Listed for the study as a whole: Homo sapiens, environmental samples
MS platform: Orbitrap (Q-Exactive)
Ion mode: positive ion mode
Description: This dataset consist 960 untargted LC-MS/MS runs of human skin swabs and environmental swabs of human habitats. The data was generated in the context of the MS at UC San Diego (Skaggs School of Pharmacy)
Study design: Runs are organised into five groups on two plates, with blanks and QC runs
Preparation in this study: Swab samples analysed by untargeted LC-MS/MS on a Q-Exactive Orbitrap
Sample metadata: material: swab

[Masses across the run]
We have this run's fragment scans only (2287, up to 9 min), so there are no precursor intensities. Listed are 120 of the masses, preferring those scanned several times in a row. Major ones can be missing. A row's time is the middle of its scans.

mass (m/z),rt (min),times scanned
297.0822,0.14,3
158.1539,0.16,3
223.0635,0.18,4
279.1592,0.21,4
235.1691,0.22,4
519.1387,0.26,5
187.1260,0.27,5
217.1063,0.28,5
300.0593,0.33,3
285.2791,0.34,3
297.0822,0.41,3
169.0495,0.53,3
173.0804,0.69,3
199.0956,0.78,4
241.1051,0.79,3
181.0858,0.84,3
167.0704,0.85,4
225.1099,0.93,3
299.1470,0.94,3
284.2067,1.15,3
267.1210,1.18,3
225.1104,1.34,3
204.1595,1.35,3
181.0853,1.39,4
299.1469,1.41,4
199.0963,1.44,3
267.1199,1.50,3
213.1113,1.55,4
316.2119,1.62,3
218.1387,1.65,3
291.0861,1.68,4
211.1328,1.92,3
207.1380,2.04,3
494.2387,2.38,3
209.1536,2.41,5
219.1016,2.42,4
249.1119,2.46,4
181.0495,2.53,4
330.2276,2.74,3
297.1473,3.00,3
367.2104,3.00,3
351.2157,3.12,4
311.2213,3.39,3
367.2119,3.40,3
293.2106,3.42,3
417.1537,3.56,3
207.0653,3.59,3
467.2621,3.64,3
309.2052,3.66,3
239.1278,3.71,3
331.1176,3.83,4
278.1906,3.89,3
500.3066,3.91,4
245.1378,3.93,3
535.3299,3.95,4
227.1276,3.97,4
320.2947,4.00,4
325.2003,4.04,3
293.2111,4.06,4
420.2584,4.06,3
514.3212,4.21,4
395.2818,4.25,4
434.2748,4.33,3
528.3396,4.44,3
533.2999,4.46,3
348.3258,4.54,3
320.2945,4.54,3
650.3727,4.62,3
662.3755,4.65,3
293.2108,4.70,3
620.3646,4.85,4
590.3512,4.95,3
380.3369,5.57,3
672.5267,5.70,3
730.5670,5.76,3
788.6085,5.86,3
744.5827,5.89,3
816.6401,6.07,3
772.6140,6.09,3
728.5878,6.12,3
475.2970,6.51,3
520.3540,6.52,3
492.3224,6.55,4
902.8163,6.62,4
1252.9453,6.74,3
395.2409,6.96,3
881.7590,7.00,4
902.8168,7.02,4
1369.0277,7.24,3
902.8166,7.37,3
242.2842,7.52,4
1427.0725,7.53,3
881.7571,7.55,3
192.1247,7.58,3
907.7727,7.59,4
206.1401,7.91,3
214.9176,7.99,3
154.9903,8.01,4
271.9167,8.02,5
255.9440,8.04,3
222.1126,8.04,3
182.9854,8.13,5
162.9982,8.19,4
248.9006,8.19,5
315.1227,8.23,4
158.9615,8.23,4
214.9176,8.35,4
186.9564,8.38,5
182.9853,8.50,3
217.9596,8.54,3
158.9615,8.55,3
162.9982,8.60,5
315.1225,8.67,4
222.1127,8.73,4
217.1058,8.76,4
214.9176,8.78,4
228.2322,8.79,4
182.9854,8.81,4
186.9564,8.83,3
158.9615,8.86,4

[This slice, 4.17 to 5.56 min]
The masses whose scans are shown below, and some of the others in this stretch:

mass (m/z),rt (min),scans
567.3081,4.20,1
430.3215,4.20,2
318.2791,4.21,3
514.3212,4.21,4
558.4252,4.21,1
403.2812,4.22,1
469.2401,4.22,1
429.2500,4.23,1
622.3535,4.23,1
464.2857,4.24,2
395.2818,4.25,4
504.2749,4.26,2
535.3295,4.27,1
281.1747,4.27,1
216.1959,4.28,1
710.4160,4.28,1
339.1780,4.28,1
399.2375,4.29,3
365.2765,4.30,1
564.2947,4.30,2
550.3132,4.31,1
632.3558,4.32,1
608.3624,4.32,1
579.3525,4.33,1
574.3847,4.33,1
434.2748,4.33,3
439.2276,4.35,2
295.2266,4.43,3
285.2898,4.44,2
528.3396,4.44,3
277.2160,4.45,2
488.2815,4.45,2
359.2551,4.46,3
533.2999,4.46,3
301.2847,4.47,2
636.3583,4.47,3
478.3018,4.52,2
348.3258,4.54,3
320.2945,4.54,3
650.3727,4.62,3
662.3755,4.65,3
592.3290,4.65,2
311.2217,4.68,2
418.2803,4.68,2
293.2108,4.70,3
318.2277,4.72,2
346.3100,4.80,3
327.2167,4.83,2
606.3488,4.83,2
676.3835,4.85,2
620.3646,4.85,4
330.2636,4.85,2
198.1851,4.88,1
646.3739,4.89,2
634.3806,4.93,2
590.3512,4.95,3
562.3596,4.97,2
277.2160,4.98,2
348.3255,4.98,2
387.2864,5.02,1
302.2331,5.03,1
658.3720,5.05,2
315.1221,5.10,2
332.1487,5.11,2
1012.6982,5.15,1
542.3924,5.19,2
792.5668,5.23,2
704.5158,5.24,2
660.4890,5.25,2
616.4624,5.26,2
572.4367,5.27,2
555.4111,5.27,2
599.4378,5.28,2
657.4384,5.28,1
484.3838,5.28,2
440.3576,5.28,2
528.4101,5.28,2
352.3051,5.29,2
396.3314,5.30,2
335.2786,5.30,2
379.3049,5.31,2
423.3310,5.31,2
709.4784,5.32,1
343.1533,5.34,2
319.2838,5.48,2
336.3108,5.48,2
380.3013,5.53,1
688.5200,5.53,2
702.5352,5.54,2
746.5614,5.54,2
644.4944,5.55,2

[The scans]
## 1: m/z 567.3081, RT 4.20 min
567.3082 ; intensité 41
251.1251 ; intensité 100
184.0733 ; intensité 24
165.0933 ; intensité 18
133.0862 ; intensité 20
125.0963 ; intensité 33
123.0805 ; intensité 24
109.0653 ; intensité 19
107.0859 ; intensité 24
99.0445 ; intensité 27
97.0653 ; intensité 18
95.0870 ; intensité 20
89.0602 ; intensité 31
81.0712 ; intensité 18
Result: By mass alone: 133.0862 C6H13O3+, 125.0963 C8H13O+, 123.0805 C8H11O+, 109.0653 C7H9O+, 107.0859 C8H11+, 99.0445 C5H7O2+, 97.0653 C6H9O+, 89.0602 C4H9O2+.

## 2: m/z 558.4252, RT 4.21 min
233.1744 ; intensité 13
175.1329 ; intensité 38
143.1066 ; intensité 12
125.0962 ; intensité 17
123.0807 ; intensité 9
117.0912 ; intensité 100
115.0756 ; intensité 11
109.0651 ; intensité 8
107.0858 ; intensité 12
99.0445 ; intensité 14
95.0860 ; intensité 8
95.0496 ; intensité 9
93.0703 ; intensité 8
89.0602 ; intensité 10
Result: By mass alone: 125.0962 C8H13O+, 123.0807 C8H11O+, 117.0912 C6H13O2+, 115.0756 C6H11O2+, 109.0651 C7H9O+, 107.0858 C8H11+, 99.0445 C5H7O2+, 95.0860 C7H11+, 95.0496 C6H7O+, 93.0703 C7H9+, 89.0602 C4H9O2+. Candidate ion formulas, none certain: C33H56N3O4+ 0.10.

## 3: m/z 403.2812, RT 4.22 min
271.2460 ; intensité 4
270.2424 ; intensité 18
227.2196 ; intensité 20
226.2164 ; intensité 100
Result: Best ion formula, uncertain: C20H39N2O6+.
Fragment ions:
226.2164: C14H28NO+
270.2424: C16H32NO2+
Possible structures for C20H38N2O6 [M+H]+ (probability):
CCCCCCCCCCCC(=O)N(CCO)CCN(CC(=O)O)CC(=O)O 28%
CCCCCCCCCCCC(=O)NCCN(CCOCC(=O)O)CC(=O)O 10%
none of these 62%

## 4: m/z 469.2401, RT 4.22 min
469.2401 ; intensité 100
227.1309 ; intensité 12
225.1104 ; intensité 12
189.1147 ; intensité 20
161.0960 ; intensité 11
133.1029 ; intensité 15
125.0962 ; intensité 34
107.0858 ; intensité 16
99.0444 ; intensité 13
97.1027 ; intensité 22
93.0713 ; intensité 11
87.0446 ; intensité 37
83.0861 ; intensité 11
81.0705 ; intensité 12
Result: Ion C22H38NaO9+, likely [M+Na]+ of C22H38O9; structure open. This scan alone may not settle the call.
Fragment ions:
81.0705: C6H9+
83.0861: C6H11+
87.0446: C4H7O2+
99.0444: C5H7O2+
107.0858: C8H11+
125.0962: C8H13O+
161.0960: C11H13O+
225.1104: C10H18NaO4+
469.2401: C22H38NaO9+ precursor

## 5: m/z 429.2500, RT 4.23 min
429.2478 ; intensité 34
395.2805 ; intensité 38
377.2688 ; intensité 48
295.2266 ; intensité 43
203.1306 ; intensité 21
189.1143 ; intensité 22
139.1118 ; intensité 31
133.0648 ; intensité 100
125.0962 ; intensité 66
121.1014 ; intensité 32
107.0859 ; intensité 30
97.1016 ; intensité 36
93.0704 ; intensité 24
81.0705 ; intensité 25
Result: Ion formula C22H37O8+; adduct and structure open. This scan alone may not settle the call.
Fragment ions:
81.0705: C6H9+
93.0704: C7H9+
97.1016: C7H13+
107.0859: C8H11+
121.1014: C9H13+
125.0962: C8H13O+
133.0648: C9H9O+
139.1118: C9H15O+
295.2266: C18H31O3+
429.2478: C22H37O8+ precursor

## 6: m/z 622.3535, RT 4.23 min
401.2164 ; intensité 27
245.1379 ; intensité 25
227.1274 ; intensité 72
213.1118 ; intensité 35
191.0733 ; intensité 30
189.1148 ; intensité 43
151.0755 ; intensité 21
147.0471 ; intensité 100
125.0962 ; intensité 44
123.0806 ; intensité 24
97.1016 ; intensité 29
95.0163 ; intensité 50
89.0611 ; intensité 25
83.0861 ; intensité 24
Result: By mass alone: 125.0962 C8H13O+, 123.0806 C8H11O+, 97.1016 C7H13+, 83.0861 C6H11+.

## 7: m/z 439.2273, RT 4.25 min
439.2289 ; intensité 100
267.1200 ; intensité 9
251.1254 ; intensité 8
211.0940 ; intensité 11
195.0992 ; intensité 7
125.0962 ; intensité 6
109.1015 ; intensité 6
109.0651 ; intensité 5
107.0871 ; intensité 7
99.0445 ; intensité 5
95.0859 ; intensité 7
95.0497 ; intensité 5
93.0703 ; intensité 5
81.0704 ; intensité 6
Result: By mass alone: 125.0962 C8H13O+, 109.1015 C8H13+, 109.0651 C7H9O+, 99.0445 C5H7O2+, 95.0859 C7H11+, 95.0497 C6H7O+, 93.0703 C7H9+, 81.0704 C6H9+.

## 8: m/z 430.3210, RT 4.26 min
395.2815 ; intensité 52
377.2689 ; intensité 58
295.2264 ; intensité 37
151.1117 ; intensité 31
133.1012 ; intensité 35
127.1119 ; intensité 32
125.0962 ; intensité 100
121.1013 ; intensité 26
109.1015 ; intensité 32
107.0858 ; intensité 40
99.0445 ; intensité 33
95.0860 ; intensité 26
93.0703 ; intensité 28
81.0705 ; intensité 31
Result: By mass alone: 133.1012 C10H13+, 127.1119 C8H15O+, 125.0962 C8H13O+, 121.1013 C9H13+, 109.1015 C8H13+, 107.0858 C8H11+, 99.0445 C5H7O2+, 95.0860 C7H11+, 93.0703 C7H9+, 81.0705 C6H9+.

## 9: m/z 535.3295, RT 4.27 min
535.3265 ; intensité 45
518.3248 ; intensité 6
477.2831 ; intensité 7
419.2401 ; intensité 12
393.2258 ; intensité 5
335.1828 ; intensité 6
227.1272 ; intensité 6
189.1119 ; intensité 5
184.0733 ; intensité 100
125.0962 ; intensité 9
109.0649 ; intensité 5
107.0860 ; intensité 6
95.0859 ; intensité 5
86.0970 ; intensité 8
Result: By mass alone: 125.0962 C8H13O+, 107.0860 C8H11+, 86.0970 C5H12N+.

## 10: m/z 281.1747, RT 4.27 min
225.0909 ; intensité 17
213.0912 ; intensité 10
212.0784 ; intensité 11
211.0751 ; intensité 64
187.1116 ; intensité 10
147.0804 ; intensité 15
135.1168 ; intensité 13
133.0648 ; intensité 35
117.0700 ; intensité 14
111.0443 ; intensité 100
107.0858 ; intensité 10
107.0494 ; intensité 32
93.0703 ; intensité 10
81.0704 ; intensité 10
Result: Ion C16H25O4+, likely [M+H]+ of C16H24O4; structure open.
Fragment ions:
81.0704: C6H9+
93.0703: C7H9+
107.0494: C7H7O+
107.0858: C8H11+
111.0443: C6H7O2+
117.0700: C9H9+
133.0648: C9H9O+
135.1168: C10H15+
147.0804: C10H11O+
187.1116: C13H15O+
Possible structures for C16H24O4 [M+H]+ (probability):
CC1CCCC=CC2CC(O)CC2C(O)C=CC(=O)O1 14%
10-(4-hydroxyphenoxy)decanoic acid, O=C(O)CCCCCCCCCOc1ccc(O)cc1 4%
none of these 82%

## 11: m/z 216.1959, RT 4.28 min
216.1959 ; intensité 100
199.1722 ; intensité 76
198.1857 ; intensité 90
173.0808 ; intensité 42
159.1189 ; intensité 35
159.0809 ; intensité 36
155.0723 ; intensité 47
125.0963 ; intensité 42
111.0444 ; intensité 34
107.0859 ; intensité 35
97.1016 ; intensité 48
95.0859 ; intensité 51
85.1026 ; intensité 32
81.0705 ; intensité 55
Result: Ion formula C12H26NO2+; adduct and structure open. This scan alone may not settle the call.

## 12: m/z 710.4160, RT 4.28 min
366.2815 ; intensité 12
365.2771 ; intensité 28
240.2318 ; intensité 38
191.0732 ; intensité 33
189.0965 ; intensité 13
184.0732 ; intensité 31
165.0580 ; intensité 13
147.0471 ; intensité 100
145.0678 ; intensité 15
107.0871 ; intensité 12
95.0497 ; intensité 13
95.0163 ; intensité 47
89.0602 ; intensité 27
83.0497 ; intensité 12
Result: By mass alone: 95.0497 C6H7O+, 89.0602 C4H9O2+, 83.0497 C5H7O+.

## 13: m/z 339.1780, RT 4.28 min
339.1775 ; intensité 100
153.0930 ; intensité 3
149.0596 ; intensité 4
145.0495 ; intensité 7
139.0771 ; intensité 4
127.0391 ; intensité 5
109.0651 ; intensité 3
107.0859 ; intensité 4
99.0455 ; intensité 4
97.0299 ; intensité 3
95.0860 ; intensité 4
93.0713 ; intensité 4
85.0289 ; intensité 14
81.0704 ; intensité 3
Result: Ion C16H28NaO6+, likely [M+Na]+ of C16H28O6; structure open. This ion alone may not settle the call.
Fragment ions:
81.0704: C6H9+
85.0289: C4H5O2+
95.0860: C7H11+
107.0859: C8H11+
109.0651: C7H9O+
127.0391: C6H7O3+
145.0495: C6H9O4+
149.0596: C9H9O2+
339.1775: C16H28NaO6+ precursor

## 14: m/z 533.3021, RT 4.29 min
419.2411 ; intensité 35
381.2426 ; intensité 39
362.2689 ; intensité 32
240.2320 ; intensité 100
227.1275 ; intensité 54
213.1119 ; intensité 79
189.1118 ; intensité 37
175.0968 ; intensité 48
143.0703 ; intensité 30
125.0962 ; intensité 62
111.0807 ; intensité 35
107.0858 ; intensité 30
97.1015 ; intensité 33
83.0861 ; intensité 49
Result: By mass alone: 125.0962 C8H13O+, 111.0807 C7H11O+, 107.0858 C8H11+, 97.1015 C7H13+, 83.0861 C6H11+.

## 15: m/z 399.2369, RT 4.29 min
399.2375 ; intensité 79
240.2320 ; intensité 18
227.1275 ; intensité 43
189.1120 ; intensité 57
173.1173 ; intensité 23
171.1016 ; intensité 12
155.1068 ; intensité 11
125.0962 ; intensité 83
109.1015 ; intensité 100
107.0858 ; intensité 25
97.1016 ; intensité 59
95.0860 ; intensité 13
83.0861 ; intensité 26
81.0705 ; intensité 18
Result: Ion C21H35O7+, likely [M+H]+ of C21H34O7; structure open.
Fragment ions:
81.0705: C6H9+
83.0861: C6H11+
95.0860: C7H11+
97.1016: C7H13+
107.0858: C8H11+
109.1015: C8H13+
125.0962: C8H13O+
155.1068: C9H15O2+
171.1016: C9H15O3+
173.1173: C9H17O3+
189.1120: C9H17O4+
227.1275: C12H19O4+
399.2375: C21H35O7+ precursor

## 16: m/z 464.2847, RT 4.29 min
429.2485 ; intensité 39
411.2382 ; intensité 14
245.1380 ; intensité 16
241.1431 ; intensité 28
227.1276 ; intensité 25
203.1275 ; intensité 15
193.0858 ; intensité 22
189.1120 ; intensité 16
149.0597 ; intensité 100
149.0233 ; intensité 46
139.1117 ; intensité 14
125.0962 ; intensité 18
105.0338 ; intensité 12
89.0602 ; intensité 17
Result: Elutes with scan 4, and together they fit one molecule, C22H38O9, as [M+Na]+ there and [M+NH4]+ here. So this ion is probably C22H42NO9+.
Fragment ions:
89.0602: C4H9O2+
105.0338: C7H5O+
125.0962: C8H13O+
139.1117: C9H15O+
149.0233: C8H5O3+
149.0597: C9H9O2+
189.1120: C9H17O4+
193.0858: C11H13O3+
203.1275: C10H19O4+
227.1276: C12H19O4+
241.1431: C13H21O4+
245.1380: C12H21O5+
411.2382: C22H35O7+ (2 H2O + NH3 lost)
429.2485: C22H37O8+ (H2O + NH3 lost)

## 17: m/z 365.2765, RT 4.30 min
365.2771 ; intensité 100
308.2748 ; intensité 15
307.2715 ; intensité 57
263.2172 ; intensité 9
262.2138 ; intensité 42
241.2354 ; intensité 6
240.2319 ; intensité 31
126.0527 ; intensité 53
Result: [M+Na]+ of C19H38N2O3; probably Lauramidopropyl betaine, CCCCCCCCCCCC(=O)NCCC[N+](C)(C)CC(=O)[O-] or a near isomer.
Fragment ions:
126.0527: C4H9NNaO2+
240.2319: C15H30NO+
262.2138: C15H29NNaO+
307.2715: C17H36N2NaO+ (C2H2O2 lost)
365.2771: C19H38N2NaO3+ precursor

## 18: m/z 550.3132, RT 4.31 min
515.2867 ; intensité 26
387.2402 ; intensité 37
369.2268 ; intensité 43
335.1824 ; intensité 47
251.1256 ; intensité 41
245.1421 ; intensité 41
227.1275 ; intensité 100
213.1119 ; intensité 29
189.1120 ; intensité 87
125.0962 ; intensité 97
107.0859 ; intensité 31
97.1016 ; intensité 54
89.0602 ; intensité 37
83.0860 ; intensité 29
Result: Best ion formula, uncertain: C26H49NO9P+. This spectrum alone may not be enough to confirm it.
Fragment ions:
83.0860: C6H11+
89.0602: C4H9O2+
97.1016: C7H13+
107.0859: C8H11+
125.0962: C8H13O+
189.1120: C9H17O4+
213.1119: C11H17O4+
227.1275: C12H19O4+
245.1421: C15H19NO2+•
369.2268: C20H33O6+

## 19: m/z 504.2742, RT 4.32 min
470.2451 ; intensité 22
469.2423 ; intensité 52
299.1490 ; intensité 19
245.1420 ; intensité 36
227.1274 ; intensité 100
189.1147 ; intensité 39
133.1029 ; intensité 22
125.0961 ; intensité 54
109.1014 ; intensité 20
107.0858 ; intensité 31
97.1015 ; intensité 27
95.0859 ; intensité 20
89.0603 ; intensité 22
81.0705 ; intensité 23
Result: By mass alone: 125.0961 C8H13O+, 109.1014 C8H13+, 107.0858 C8H11+, 97.1015 C7H13+, 95.0859 C7H11+, 89.0603 C4H9O2+, 81.0705 C6H9+.

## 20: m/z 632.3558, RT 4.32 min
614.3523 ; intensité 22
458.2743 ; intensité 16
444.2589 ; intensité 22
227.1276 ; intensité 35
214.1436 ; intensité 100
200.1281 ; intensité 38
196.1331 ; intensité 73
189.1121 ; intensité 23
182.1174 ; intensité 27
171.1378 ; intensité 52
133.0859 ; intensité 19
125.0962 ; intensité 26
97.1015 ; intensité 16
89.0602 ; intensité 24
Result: By mass alone: 125.0962 C8H13O+, 97.1015 C7H13+, 89.0602 C4H9O2+. Candidate ion formulas, none certain: C31H55NO10P+ 0.28.

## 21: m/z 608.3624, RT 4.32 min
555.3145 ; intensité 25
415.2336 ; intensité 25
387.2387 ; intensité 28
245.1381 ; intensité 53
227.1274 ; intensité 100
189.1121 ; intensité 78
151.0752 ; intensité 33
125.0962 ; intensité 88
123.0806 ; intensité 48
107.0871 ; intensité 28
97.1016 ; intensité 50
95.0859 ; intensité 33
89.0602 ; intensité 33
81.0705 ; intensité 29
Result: Best ion formula, uncertain: C29H54NO12+.
Fragment ions:
81.0705: C6H9+
89.0602: C4H9O2+
95.0859: C7H11+
97.1016: C7H13+
123.0806: C8H11O+
125.0962: C8H13O+
151.0752: C9H11O2+
189.1121: C9H17O4+
227.1274: C12H19O4+
245.1381: C12H21O5+
387.2387: C20H35O7+
415.2336: C21H35O8+

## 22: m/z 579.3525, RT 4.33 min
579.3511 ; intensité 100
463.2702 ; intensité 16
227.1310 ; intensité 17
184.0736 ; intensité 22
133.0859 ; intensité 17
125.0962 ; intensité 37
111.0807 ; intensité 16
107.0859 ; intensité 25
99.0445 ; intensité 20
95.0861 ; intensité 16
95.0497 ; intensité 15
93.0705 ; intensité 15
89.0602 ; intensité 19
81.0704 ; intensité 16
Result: By mass alone: 125.0962 C8H13O+, 111.0807 C7H11O+, 107.0859 C8H11+, 99.0445 C5H7O2+, 95.0861 C7H11+, 95.0497 C6H7O+, 93.0705 C7H9+, 89.0602 C4H9O2+, 81.0704 C6H9+.

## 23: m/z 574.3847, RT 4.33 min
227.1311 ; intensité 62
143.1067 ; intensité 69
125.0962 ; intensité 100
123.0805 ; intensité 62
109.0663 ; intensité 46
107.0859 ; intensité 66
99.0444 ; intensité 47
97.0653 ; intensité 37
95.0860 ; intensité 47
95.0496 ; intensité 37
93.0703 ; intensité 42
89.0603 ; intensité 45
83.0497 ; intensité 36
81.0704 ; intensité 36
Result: By mass alone: 143.1067 C8H15O2+, 125.0962 C8H13O+, 123.0805 C8H11O+, 107.0859 C8H11+, 99.0444 C5H7O2+, 97.0653 C6H9O+, 95.0860 C7H11+, 95.0496 C6H7O+, 93.0703 C7H9+, 89.0603 C4H9O2+, 83.0497 C5H7O+, 81.0704 C6H9+.

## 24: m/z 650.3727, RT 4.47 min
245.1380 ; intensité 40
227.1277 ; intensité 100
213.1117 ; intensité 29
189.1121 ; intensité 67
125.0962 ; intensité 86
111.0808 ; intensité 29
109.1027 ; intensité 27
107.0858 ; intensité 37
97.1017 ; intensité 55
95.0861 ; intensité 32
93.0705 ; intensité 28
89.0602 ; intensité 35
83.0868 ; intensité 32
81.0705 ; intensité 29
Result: By mass alone: 125.0962 C8H13O+, 111.0808 C7H11O+, 107.0858 C8H11+, 97.1017 C7H13+, 95.0861 C7H11+, 93.0705 C7H9+, 89.0602 C4H9O2+, 81.0705 C6H9+. Candidate ion formulas, none certain: C31H56NO13+ 0.18.

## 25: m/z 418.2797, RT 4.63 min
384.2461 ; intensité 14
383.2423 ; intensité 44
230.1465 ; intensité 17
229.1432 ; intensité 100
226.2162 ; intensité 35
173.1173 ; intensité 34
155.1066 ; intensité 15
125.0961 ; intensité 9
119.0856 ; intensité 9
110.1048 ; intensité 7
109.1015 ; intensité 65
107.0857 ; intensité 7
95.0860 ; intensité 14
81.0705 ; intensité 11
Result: Ion formula C21H40NO7+; adduct and structure open.
Fragment ions:
81.0705: C6H9+
95.0860: C7H11+
107.0857: C8H11+
109.1015: C8H13+
119.0856: C9H11+
125.0961: C8H13O+
155.1066: C9H15O2+
173.1173: C9H17O3+
226.2162: C14H28NO+
229.1432: C12H21O4+
383.2423: C21H35O6+ (H2O + NH3 lost)

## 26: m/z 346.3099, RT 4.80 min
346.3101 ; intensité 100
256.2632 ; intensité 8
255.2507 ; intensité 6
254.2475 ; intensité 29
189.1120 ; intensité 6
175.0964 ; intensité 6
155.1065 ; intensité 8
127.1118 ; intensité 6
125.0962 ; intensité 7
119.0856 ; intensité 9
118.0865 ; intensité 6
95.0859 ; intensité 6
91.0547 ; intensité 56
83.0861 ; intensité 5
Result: Ion formula C23H40NO+; adduct and structure open.
Fragment ions:
83.0861: C6H11+
91.0547: C7H7+
95.0859: C7H11+
119.0856: C9H11+
125.0962: C8H13O+
127.1118: C8H15O+
254.2475: C16H32NO+ (C7H8 lost)
256.2632: C16H34NO+ (C7H6 lost)
346.3101: C23H40NO+ precursor

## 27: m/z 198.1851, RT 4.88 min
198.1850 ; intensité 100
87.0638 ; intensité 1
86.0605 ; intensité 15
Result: Ion C12H24NO+, likely [M+H]+ of C12H23NO; structure open.
Fragment ions:
86.0605: C4H8NO+
198.1850: C12H24NO+ precursor

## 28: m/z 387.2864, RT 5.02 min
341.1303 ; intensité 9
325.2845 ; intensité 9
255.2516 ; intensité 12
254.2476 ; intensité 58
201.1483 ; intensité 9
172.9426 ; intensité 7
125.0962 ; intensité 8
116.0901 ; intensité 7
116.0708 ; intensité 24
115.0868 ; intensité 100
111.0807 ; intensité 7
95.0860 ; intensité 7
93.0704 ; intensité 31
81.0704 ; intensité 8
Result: Ion C20H39N2O5+, likely [M+H]+ of C20H38N2O5; structure open.
Fragment ions:
81.0704: C6H9+
93.0704: C7H9+
95.0860: C7H11+
111.0807: C7H11O+
115.0868: C5H11N2O+
116.0708: C5H10NO2+
125.0962: C8H13O+
201.1483: C11H21O3+
254.2476: C16H32NO+
325.2845: C19H37N2O2+ (CH2O3 lost)
Possible structures for C20H38N2O5 [M+H]+ (probability):
NCCCC(NC(=O)CCCCCCCCCCCCCC(=O)O)C(=O)O (in silico) 10%
2-(16-aminohexadecanoylamino)butanedioic acid, NCCCCCCCCCCCCCCCC(=O)NC(CC(=O)O)C(=O)O 6%
none of these 84%

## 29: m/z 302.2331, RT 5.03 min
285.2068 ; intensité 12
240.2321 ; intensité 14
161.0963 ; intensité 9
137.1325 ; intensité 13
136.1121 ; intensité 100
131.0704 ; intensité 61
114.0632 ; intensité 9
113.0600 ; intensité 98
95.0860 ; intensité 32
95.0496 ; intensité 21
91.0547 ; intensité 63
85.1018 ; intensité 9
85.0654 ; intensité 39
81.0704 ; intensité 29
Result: Ion formula C16H32NO4+; adduct and structure open.
Fragment ions:
81.0704: C6H9+
85.0654: C5H9O+
85.1018: C6H13+
91.0547: C7H7+
95.0496: C6H7O+
95.0860: C7H11+
113.0600: C6H9O2+
131.0704: C6H11O3+
137.1325: C10H17+
161.0963: C11H13O+
240.2321: C15H30NO+ (CH2O3 lost)
285.2068: C16H29O4+ (NH3 lost)

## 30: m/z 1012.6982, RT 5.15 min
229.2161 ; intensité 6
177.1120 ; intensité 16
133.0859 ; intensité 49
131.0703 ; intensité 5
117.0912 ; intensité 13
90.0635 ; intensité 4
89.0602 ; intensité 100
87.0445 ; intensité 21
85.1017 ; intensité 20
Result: Ion C48H102NO20+, likely [M+NH4]+ of C48H98O20; structure open.
Fragment ions:
85.1017: C6H13+
87.0445: C4H7O2+
89.0602: C4H9O2+
117.0912: C6H13O2+
131.0703: C6H11O3+
133.0859: C6H13O3+
177.1120: C8H17O4+
229.2161: C14H29O2+
Possible structures for C48H98O20 [M+NH4]+ (probability):
CCCCCCCCCCOCCOCCOCCOCCOCCOCCOCCOCCOCCOCCOCCOCCOCCOCCOCCOCCOCCOCCOCCO 46%
none of these 54%

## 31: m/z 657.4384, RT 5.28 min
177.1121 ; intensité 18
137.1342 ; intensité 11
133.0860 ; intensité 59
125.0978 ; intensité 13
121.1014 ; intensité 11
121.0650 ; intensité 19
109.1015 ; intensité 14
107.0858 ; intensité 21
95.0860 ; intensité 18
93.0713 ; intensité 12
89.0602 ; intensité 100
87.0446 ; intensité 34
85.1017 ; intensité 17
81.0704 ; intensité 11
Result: Best ion formula, uncertain: C32H65O13+. This scan alone may not settle the call.
Fragment ions:
81.0704: C6H9+
85.1017: C6H13+
87.0446: C4H7O2+
89.0602: C4H9O2+
95.0860: C7H11+
107.0858: C8H11+
109.1015: C8H13+
121.0650: C8H9O+
121.1014: C9H13+
133.0860: C6H13O3+
177.1121: C8H17O4+
Possible structures for C32H64O13 [M+H]+ (probability):
CCCCCCCCCC(=O)OCCOCCOCCOCCOCCOCCOCCOCCOCCOCCOCCO 38%
none of these 62%

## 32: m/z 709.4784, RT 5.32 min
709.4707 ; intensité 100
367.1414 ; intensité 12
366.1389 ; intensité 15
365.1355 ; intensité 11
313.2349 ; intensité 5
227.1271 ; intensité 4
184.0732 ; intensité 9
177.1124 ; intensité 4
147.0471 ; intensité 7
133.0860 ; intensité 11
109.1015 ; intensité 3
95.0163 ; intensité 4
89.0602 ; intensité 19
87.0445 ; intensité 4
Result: By mass alone: 133.0860 C6H13O3+, 109.1015 C8H13+, 89.0602 C4H9O2+, 87.0445 C4H7O2+.

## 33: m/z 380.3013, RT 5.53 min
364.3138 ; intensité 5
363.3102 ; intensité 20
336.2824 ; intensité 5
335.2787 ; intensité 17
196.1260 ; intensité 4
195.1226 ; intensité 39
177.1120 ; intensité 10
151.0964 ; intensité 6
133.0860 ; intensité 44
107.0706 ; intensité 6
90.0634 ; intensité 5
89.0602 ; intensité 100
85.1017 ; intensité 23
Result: Ion C19H42NO6+, likely [M+NH4]+ of C19H38O6; structure open.
Fragment ions:
85.1017: C6H13+
89.0602: C4H9O2+
107.0706: C4H11O3+
133.0860: C6H13O3+
151.0964: C6H15O4+
177.1120: C8H17O4+
195.1226: C8H19O5+
335.2787: C18H39O5+ (CH3NO lost)
Possible structures for C19H38O6 [M+NH4]+ (probability):
CCCCCCCCCCOCCOCCOCCOCCOC=O (in silico) 18%
none of these 82%

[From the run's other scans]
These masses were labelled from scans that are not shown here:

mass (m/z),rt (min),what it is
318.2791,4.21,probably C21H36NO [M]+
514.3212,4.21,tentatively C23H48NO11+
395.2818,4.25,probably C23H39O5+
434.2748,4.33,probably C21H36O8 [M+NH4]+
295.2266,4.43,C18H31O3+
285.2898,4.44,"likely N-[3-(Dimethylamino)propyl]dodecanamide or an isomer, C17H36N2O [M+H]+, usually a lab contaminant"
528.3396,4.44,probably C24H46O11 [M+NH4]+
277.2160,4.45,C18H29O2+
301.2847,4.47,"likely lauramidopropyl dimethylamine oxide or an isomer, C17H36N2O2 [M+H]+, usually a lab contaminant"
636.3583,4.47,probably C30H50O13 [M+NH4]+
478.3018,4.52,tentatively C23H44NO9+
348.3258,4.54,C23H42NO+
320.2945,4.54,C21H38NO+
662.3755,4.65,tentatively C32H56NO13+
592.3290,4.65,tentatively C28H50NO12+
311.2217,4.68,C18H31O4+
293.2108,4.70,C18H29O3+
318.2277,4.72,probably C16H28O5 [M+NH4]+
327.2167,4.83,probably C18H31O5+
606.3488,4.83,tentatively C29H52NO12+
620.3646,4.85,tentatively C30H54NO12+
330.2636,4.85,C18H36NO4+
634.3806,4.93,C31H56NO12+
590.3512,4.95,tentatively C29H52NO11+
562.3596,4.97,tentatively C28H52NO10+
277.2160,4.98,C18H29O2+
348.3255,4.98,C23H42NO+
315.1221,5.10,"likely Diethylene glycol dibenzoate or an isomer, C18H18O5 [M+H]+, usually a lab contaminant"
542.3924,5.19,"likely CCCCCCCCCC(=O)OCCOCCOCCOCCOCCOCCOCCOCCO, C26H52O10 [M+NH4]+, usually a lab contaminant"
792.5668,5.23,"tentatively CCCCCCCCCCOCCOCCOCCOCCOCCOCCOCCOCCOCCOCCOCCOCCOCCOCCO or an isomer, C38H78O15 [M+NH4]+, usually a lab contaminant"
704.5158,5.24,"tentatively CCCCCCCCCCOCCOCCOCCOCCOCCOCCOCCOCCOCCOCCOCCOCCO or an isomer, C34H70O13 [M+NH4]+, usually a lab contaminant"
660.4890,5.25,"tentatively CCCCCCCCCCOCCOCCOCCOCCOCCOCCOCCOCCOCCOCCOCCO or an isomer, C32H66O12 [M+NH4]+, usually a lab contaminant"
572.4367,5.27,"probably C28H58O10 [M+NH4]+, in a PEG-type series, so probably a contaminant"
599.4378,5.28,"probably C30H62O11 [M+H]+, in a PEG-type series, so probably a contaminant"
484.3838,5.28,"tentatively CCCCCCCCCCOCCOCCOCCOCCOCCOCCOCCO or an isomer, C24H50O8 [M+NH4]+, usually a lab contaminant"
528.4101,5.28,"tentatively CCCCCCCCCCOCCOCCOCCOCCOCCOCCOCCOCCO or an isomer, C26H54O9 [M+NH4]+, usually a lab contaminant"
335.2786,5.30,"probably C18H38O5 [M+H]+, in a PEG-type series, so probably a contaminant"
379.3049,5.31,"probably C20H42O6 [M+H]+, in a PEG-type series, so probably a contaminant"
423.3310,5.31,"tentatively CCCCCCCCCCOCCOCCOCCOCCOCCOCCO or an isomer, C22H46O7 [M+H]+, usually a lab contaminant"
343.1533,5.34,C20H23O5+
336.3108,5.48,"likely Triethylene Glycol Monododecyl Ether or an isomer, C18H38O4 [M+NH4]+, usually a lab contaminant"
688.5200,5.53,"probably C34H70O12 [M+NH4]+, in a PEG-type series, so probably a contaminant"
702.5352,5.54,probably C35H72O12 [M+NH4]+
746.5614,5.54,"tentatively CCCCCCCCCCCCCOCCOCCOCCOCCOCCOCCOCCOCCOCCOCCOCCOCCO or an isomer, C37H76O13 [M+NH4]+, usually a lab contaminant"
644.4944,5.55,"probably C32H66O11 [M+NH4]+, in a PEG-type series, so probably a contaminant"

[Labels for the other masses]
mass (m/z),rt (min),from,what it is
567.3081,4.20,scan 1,unknown
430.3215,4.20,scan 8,unknown
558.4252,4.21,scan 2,unknown
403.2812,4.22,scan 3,tentatively C20H39N2O6+
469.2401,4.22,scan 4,probably C22H38O9 [M+Na]+
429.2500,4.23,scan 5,probably C22H37O8+
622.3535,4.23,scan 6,unknown
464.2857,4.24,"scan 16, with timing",probably [M+NH4]+ of the molecule that gives 469.2401 (C22H38O9)
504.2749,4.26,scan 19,unknown
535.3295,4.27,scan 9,unknown
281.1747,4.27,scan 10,probably C16H24O4 [M+H]+
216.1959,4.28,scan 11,probably C12H26NO2+
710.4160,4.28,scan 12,unknown
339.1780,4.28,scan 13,probably C16H28O6 [M+Na]+
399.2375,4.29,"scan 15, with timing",probably [M+H-H2O]+ of the molecule that gives 434.2748 (C21H36O8)
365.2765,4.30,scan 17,"likely Lauramidopropyl betaine or an isomer, C19H38N2O3 [M+Na]+, usually a lab contaminant"
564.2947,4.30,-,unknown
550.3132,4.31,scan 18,tentatively C26H49NO9P+
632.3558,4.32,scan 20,unknown
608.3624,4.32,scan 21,tentatively C29H54NO12+
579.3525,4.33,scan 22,unknown
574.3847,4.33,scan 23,unknown
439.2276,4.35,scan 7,unknown
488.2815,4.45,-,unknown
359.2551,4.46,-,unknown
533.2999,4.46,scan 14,unknown
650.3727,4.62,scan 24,unknown
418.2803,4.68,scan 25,C21H40NO7+
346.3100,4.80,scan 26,C23H40NO+
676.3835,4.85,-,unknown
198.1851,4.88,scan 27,probably C12H23NO [M+H]+
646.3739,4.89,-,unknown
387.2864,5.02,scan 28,probably C20H38N2O5 [M+H]+
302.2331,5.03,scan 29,C16H32NO4+
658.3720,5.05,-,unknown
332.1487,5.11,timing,"probably [M+NH4]+ of the molecule that gives 315.1221 (likely Diethylene glycol dibenzoate or an isomer), usually a lab contaminant"
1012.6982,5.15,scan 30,probably C48H98O20 [M+NH4]+
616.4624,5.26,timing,"probably [M+NH4]+ of the molecule that gives 599.4378 (C30H62O11), in a PEG-type series, so probably a contaminant"
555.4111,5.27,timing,"probably [M+H]+ of the molecule that gives 572.4367 (C28H58O10), in a PEG-type series, so probably a contaminant"
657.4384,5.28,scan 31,tentatively C32H65O13+
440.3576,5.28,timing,"probably [M+NH4]+ of the molecule that gives 423.3310 (tentatively CCCCCCCCCCOCCOCCOCCOCCOCCOCCO or an isomer), usually a lab contaminant"
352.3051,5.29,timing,"probably [M+NH4]+ of the molecule that gives 335.2786 (C18H38O5), in a PEG-type series, so probably a contaminant"
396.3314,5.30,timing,"probably [M+NH4]+ of the molecule that gives 379.3049 (C20H42O6), in a PEG-type series, so probably a contaminant"
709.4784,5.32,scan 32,unknown
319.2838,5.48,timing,"probably [M+H]+ of the molecule that gives 336.3108 (likely Triethylene Glycol Monododecyl Ether or an isomer), usually a lab contaminant"
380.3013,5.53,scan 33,probably C19H38O6 [M+NH4]+

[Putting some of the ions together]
- At 4.22 min, 2 masses probably come from one molecule, C22H38O9: 469.2401 [M+Na]+ and 464.2857 [M+NH4]+.
- At 4.33 min, 2 masses probably come from one molecule, C21H36O8: 434.2748 [M+NH4]+ and 399.2375 [M+H-H2O]+.
- At 5.10 min, 2 masses probably come from one molecule, likely Diethylene glycol dibenzoate or an isomer (C18H18O5), usually a lab contaminant: 315.1221 [M+H]+ and 332.1487 [M+NH4]+.
- At 5.27 min, 2 masses probably come from one molecule, C28H58O10, in a PEG-type series, so probably a contaminant: 572.4367 [M+NH4]+ and 555.4111 [M+H]+.
- At 5.28 min, 2 masses probably come from one molecule, C30H62O11, in a PEG-type series, so probably a contaminant: 599.4378 [M+H]+ and 616.4624 [M+NH4]+.
- At 5.30 min, 2 masses probably come from one molecule, C18H38O5, in a PEG-type series, so probably a contaminant: 335.2786 [M+H]+ and 352.3051 [M+NH4]+.
- At 5.31 min, 2 masses probably come from one molecule, C20H42O6, in a PEG-type series, so probably a contaminant: 379.3049 [M+H]+ and 396.3314 [M+NH4]+.
- At 5.31 min, 2 masses probably come from one molecule, tentatively CCCCCCCCCCOCCOCCOCCOCCOCCOCCO or an isomer (C22H46O7), usually a lab contaminant: 423.3310 [M+H]+ and 440.3576 [M+NH4]+.
- At 5.48 min, 2 masses probably come from one molecule, likely Triethylene Glycol Monododecyl Ether or an isomer (C18H38O4), usually a lab contaminant: 336.3108 [M+NH4]+ and 319.2838 [M+H]+.